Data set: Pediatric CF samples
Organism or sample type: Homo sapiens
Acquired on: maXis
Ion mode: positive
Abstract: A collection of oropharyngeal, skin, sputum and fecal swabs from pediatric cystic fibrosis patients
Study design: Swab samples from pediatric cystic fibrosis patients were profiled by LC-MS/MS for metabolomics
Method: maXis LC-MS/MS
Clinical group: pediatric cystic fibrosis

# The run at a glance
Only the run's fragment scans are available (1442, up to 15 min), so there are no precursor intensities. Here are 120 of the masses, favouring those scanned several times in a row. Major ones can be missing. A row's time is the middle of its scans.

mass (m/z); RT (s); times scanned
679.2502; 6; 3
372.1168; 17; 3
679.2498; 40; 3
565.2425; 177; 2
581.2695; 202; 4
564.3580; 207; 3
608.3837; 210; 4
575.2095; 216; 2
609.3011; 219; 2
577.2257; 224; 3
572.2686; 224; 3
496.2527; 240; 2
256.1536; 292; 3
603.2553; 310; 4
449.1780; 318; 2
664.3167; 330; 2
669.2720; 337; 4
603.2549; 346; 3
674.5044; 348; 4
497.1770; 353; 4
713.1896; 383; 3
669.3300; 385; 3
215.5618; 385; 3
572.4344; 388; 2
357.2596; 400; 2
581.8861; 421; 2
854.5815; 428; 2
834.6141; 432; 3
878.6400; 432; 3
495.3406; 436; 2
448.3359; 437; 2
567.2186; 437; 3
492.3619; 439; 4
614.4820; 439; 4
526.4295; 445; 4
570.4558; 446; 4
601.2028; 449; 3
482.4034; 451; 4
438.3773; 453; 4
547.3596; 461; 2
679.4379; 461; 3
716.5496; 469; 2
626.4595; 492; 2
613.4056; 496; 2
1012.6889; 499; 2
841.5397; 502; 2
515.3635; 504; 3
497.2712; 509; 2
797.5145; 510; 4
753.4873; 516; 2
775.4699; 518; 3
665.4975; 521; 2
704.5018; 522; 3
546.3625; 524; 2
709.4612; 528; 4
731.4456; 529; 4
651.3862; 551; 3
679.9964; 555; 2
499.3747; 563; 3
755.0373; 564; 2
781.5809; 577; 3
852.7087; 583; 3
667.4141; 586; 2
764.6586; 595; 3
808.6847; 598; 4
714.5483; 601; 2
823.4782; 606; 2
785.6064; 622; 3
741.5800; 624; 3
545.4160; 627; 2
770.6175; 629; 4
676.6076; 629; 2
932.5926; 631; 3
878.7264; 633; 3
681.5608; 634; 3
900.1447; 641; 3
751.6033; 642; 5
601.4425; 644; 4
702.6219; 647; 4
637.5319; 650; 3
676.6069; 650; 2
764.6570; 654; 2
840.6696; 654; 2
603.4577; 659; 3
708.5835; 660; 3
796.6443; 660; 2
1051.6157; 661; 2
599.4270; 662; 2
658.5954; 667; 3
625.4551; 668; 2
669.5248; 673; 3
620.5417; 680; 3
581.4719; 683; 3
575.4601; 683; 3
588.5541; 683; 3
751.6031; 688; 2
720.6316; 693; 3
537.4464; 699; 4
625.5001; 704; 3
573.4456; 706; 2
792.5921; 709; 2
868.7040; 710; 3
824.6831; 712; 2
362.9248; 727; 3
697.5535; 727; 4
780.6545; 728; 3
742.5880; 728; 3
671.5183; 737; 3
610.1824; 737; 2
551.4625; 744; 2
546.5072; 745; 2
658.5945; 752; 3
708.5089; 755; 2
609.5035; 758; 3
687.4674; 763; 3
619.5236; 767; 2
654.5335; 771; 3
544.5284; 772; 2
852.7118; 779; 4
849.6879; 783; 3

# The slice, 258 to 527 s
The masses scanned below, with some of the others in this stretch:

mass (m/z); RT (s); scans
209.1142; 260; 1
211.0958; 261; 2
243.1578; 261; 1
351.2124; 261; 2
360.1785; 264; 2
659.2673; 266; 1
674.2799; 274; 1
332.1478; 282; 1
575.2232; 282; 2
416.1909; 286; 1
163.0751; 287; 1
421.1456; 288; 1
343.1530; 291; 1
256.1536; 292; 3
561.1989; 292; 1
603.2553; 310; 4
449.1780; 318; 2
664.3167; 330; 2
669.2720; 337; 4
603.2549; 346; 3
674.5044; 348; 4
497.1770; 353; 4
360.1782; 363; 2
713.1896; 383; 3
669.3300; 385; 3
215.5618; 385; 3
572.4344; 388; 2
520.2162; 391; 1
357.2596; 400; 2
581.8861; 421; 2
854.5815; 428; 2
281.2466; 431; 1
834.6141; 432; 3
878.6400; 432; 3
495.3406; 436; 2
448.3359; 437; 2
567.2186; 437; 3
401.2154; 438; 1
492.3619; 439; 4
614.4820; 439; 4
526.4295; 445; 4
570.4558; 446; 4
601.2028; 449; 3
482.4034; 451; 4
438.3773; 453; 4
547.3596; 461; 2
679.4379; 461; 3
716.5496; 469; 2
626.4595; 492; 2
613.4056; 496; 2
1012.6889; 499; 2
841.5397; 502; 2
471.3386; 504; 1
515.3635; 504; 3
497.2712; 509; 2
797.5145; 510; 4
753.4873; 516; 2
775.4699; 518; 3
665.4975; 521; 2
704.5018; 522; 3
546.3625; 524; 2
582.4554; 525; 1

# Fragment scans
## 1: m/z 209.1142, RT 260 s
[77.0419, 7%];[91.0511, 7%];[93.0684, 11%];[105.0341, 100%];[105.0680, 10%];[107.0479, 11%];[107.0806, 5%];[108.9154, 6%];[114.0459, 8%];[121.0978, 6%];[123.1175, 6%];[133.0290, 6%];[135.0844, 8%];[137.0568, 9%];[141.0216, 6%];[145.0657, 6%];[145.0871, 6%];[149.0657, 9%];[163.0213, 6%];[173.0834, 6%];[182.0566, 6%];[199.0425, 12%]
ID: Best ion formula, uncertain: C10H18NaO3+. A better scan would help confirm this.

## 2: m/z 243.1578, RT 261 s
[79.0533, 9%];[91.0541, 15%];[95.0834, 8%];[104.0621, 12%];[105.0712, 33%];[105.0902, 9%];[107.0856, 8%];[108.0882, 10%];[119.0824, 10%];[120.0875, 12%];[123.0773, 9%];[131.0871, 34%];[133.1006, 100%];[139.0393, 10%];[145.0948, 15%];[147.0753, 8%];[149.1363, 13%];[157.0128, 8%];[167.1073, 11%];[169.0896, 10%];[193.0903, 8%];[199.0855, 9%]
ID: Best ion formula, uncertain: C13H23O4+.

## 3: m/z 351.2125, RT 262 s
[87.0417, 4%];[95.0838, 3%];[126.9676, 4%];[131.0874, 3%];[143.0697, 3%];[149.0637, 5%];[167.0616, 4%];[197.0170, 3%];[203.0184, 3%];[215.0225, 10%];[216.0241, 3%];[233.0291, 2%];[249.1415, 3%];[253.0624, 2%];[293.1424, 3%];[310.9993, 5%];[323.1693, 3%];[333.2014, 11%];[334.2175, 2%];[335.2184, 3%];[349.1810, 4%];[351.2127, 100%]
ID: Best ion formula, uncertain: C18H32NaO5+. This spectrum alone may not be enough to confirm it.

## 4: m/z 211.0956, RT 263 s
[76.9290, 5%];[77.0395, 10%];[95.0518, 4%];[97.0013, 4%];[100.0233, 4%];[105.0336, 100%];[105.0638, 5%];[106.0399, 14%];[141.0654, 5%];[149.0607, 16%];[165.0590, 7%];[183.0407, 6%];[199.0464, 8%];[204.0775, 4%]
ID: Likely 2-(2-Hydroxyethoxy)ethyl benzoate, O=C(OCCOCCO)c1ccccc1 (C11H14O4, [M+H]+). (p = 0.71). Likely class: Benzene and substituted derivatives. A better scan would help confirm this.
Structure candidates for C11H14O4 [M+H]+, most likely first: 2-(2-Hydroxyethoxy)ethyl benzoate, O=C(OCCOCCO)c1ccccc1, p=0.71; other, p=0.29
Fragment ions: 105.0336 C7H5O+ benzoyl

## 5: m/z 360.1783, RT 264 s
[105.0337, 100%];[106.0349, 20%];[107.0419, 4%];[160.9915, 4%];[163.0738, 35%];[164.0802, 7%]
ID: Ion formula C20H26NO5+; adduct and structure open. A better scan would help confirm this. (p = 0.94).
Fragment ions: 105.0337 C7H5O+

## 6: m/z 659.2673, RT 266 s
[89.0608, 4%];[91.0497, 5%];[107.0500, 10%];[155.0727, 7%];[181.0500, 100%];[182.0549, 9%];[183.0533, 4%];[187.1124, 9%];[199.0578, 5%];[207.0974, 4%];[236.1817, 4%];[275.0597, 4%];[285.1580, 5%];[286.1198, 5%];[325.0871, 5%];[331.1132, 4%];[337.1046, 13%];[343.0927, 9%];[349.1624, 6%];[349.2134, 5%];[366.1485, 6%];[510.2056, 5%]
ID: Best ion formula, uncertain: C34H43O13+. A better scan would help confirm this.

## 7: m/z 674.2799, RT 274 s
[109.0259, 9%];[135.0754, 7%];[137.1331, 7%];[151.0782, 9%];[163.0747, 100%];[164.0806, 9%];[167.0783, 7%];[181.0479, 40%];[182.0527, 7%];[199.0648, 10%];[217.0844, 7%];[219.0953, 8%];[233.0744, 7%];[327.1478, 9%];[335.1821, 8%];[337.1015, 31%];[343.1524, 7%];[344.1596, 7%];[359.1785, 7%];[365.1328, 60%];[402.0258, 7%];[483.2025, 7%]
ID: Best ion formula, uncertain: C34H44NO13+. This ion alone may not settle the call. (p = 0.66).
Fragment ions: 483.2025 C27H31O8+; 365.1328 C29H17+; 359.1785 C28H23+; 343.1524 C20H23O5+; 217.0844 C13H13O3+; 163.0747 C10H11O2+

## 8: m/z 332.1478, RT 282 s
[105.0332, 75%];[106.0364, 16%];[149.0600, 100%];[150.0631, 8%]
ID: Best structure, with high confidence: Diethylene glycol dibenzoate, O=C(OCCOCCOC(=O)c1ccccc1)c1ccccc1 (C18H18O5, [M+NH4]+). (p = 0.91). Likely class: Benzene and substituted derivatives. A better scan would help confirm this.
Structure candidates for C18H18O5 [M+NH4]+, most likely first: Diethylene glycol dibenzoate, O=C(OCCOCCOC(=O)c1ccccc1)c1ccccc1, p=0.91; other, p=0.09
Fragment ions: 149.0600 C9H9O2+; 105.0332 C7H5O+ benzoyl

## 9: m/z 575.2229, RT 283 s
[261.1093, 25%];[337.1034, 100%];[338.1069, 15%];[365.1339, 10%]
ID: Best ion formula, uncertain: C31H36NaO9+. (p = 0.60).
Fragment ions: 365.1339 C20H22NaO5+; 337.1034 C18H18NaO5+; 261.1093 C13H18NaO4+

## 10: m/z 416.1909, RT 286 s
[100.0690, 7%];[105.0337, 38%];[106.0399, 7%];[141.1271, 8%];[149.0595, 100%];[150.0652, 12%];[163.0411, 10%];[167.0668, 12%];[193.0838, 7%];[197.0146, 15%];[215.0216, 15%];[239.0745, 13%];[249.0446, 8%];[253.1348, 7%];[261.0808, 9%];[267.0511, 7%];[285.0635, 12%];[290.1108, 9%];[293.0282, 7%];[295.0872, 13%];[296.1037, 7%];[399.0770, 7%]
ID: Best ion formula, uncertain: C19H30NO9+. A better scan would help confirm this. (p = 0.71).
Structure candidates for C19H26O9 [M+NH4]+, most likely first: O=C(O)CCC(=O)OCCOCCOCCOCCOC(=O)c1ccccc1 (in silico), p=0.12; other, p=0.88
Fragment ions: 239.0745 C8H15O8+; 149.0595 C9H9O2+; 141.1271 C9H17O+; 105.0337 C7H5O+

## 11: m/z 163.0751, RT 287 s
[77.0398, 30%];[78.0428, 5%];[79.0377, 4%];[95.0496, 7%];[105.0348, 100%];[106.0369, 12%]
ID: Ion formula C10H11O2+; adduct and structure open. A better scan would help confirm this.

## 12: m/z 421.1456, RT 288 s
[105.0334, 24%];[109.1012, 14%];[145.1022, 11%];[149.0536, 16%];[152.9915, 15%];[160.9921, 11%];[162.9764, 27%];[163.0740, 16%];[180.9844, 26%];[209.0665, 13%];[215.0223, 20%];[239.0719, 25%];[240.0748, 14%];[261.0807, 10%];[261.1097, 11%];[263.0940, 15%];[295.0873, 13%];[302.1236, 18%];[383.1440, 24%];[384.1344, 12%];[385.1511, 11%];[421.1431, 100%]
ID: Best ion formula, uncertain: C19H26NaO9+. A better scan would help confirm this.

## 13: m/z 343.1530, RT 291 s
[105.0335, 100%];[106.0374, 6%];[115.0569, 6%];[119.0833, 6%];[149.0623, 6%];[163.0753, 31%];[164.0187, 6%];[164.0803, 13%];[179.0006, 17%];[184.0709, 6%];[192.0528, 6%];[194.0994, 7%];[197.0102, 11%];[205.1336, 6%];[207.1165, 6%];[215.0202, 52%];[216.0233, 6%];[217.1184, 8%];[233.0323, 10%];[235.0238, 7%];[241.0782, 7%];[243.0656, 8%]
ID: Tentatively Di(propylene glycol) dibenzoate, CC(COCC(C)OC(=O)c1ccccc1)OC(=O)c1ccccc1 or a related isomer (C20H22O5, [M+H]+). (p = 0.58).
Structure candidates for C20H22O5 [M+H]+, most likely first: Di(propylene glycol) dibenzoate, CC(COCC(C)OC(=O)c1ccccc1)OC(=O)c1ccccc1, p=0.43; 2-(2-benzoyloxypropoxy)propyl benzoate, CC(COC(=O)c1ccccc1)OCC(C)OC(=O)c1ccccc1, p=0.05; other, p=0.52
Fragment ions: 243.0656 C14H11O4+; 207.1165 C16H15+; 163.0753 C10H11O2+; 105.0335 C7H5O+

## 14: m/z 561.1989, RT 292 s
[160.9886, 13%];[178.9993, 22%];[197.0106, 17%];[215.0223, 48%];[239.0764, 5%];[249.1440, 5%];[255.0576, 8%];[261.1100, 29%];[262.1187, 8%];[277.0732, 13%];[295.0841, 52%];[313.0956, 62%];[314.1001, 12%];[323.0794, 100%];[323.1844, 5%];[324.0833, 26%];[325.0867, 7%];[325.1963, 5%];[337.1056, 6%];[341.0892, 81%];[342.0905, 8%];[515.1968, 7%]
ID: C29H29F4N2O5+; most likely C29H28F4N2O5 as [M+H]+. No structure assigned. A better scan would help confirm this. (p = 0.75).
Structure candidates for C29H28F4N2O5 [M+H]+, most likely first: COCCCOC(=O)Cc1ccc(C)cc1OCc1cc(-c2ccnc(CN)c2F)c2occ(C(F)(F)F)c2c1, p=0.21; other, p=0.79
Fragment ions: 337.1056 C15H17F4O4+; 313.0956 C15H13F4N2O+; 160.9886 C5H2FO5+

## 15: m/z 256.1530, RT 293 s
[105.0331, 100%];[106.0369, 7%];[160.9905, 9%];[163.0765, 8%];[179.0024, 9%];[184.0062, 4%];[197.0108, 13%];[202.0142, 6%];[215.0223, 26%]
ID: C13H22NO4+; most likely C13H18O4 as [M+NH4]+. No structure assigned. (p = 0.78). Likely class: Benzene and substituted derivatives.
Fragment ions: 105.0331 C7H5O+

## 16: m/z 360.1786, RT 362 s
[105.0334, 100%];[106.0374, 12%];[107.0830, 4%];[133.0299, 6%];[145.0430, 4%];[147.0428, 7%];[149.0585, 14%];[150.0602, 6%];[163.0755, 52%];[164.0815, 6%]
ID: Ion formula C20H26NO5+; adduct and structure open. (p = 0.93).
Fragment ions: 163.0755 C10H11O2+; 149.0585 C9H9O2+; 147.0428 C9H7O2+; 105.0334 C7H5O+

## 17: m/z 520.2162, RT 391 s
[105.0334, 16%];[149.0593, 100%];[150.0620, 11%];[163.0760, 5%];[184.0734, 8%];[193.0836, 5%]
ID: C26H34NO10+; most likely C26H30O10 as [M+NH4]+. No structure assigned. (p = 0.97). Likely class: Benzene and substituted derivatives.
Structure candidates for C26H30O10 [M+NH4]+, most likely first: O=C(CCC(=O)OCCOCCOC(=O)c1ccccc1)OCCOCCOC(=O)c1ccccc1 (in silico), p=0.23; other, p=0.77
Fragment ions: 149.0593 C9H9O2+; 105.0334 C7H5O+

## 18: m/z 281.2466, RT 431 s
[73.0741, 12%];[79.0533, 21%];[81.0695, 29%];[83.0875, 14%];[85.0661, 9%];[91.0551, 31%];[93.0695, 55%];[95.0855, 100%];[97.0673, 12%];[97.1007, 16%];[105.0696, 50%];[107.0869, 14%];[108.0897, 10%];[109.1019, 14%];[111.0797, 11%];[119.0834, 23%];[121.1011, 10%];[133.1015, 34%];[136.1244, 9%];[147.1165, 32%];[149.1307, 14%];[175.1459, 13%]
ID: Ion formula C18H33O2+; adduct and structure open. (p = 1.00).
Fragment ions: 147.1165 C11H15+; 133.1015 C10H13+; 121.1011 C9H13+; 111.0797 C7H11O+; 105.0696 C8H9+; 97.1007 C7H13+; 95.0855 C7H11+; 93.0695 C7H9+; 81.0695 C6H9+; 79.0533 C6H7+

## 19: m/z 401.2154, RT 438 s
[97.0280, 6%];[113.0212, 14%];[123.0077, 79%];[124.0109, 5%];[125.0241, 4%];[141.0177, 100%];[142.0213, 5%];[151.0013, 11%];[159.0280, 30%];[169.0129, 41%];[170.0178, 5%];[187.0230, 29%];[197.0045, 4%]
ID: C20H33O8+; most likely C20H32O8 as [M+H]+. No structure assigned. (p = 0.91). Likely class: Carboxylic acids and derivatives.
Fragment ions: 187.0230 C7H7O6+; 169.0129 C7H5O5+; 159.0280 C6H7O5+; 141.0177 C6H5O4+; 97.0280 C5H5O2+

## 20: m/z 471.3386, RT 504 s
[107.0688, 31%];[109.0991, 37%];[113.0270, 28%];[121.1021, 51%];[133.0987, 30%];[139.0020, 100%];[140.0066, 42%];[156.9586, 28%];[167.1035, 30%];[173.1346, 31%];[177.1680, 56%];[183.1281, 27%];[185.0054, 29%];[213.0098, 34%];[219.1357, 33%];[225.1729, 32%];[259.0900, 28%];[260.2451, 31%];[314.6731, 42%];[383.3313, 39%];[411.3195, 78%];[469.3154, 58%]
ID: Mass differences fit C2H4O2 to 411.3195.

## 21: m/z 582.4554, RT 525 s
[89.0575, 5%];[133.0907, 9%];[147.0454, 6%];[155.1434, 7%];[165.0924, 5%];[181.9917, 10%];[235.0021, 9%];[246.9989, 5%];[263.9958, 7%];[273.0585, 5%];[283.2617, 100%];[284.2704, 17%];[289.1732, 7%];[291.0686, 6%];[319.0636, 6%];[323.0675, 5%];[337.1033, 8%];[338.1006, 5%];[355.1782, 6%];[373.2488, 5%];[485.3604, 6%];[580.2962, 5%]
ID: Best ion formula, uncertain: C30H64NO9+. (p = 0.58).
Fragment ions: 283.2617 C18H35O2+; 155.1434 C10H19O+

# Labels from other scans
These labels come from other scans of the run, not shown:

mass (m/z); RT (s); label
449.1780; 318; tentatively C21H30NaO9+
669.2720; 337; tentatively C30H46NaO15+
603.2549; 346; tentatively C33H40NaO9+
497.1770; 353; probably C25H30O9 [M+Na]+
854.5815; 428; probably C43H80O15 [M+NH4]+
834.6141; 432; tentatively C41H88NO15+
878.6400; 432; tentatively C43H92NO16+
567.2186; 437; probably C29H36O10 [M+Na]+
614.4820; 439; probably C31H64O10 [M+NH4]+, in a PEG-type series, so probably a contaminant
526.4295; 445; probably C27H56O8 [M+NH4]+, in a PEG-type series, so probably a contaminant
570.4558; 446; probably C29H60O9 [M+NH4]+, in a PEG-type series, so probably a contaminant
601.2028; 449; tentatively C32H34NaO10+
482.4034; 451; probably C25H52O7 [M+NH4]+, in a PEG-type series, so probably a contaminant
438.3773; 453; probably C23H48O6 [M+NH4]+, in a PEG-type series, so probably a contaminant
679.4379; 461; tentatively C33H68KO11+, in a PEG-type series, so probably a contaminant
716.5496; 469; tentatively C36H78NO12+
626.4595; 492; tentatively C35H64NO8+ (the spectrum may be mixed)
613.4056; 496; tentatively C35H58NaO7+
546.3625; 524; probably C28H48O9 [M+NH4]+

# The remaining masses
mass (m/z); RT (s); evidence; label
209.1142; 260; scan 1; tentatively C10H18NaO3+
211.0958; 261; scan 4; likely 2-(2-Hydroxyethoxy)ethyl benzoate, C11H14O4 [M+H]+, usually a lab contaminant
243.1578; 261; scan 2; tentatively C13H23O4+
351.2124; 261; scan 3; tentatively C18H32NaO5+
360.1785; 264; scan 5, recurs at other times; probably C20H26NO5+ (perhaps background, or a peak's tail)
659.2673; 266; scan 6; tentatively C34H43O13+
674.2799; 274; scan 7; tentatively C34H44NO13+
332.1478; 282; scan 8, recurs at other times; likely Diethylene glycol dibenzoate, C18H18O5 [M+NH4]+, usually a lab contaminant (perhaps background, or a peak's tail)
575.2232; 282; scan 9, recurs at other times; tentatively C31H36NaO9+ (perhaps background, or a peak's tail)
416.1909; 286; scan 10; tentatively C19H30NO9+
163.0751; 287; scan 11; probably C10H11O2+
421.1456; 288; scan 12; tentatively C19H26NaO9+
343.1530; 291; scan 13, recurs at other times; tentatively Di(propylene glycol) dibenzoate or an isomer, C20H22O5 [M+H]+, usually a lab contaminant (perhaps background, or a peak's tail)
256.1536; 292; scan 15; probably C13H18O4 [M+NH4]+
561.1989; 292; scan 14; probably C29H28F4N2O5 [M+H]+
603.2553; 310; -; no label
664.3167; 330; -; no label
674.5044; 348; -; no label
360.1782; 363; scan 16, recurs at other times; C20H26NO5+ (perhaps background, or a peak's tail)
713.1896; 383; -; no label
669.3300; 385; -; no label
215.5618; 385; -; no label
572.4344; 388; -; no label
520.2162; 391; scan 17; probably C26H30O10 [M+NH4]+
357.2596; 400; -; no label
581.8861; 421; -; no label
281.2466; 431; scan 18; C18H33O2+
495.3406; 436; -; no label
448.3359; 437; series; likely an ethoxylated polymer, in a series with steps of C2H4O
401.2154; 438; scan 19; probably C20H32O8 [M+H]+
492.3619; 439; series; likely an ethoxylated polymer, in a series with steps of C2H4O
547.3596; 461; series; likely an ethoxylated polymer, in a series with steps of C2H4O
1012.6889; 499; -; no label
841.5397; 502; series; likely an ethoxylated polymer, in a series with steps of C2H4O
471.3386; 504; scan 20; no label
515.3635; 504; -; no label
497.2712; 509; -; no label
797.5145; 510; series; likely an ethoxylated polymer, in a series with steps of C2H4O
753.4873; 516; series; likely an ethoxylated polymer, in a series with steps of C2H4O
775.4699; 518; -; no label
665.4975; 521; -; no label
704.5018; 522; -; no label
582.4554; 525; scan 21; tentatively C30H64NO9+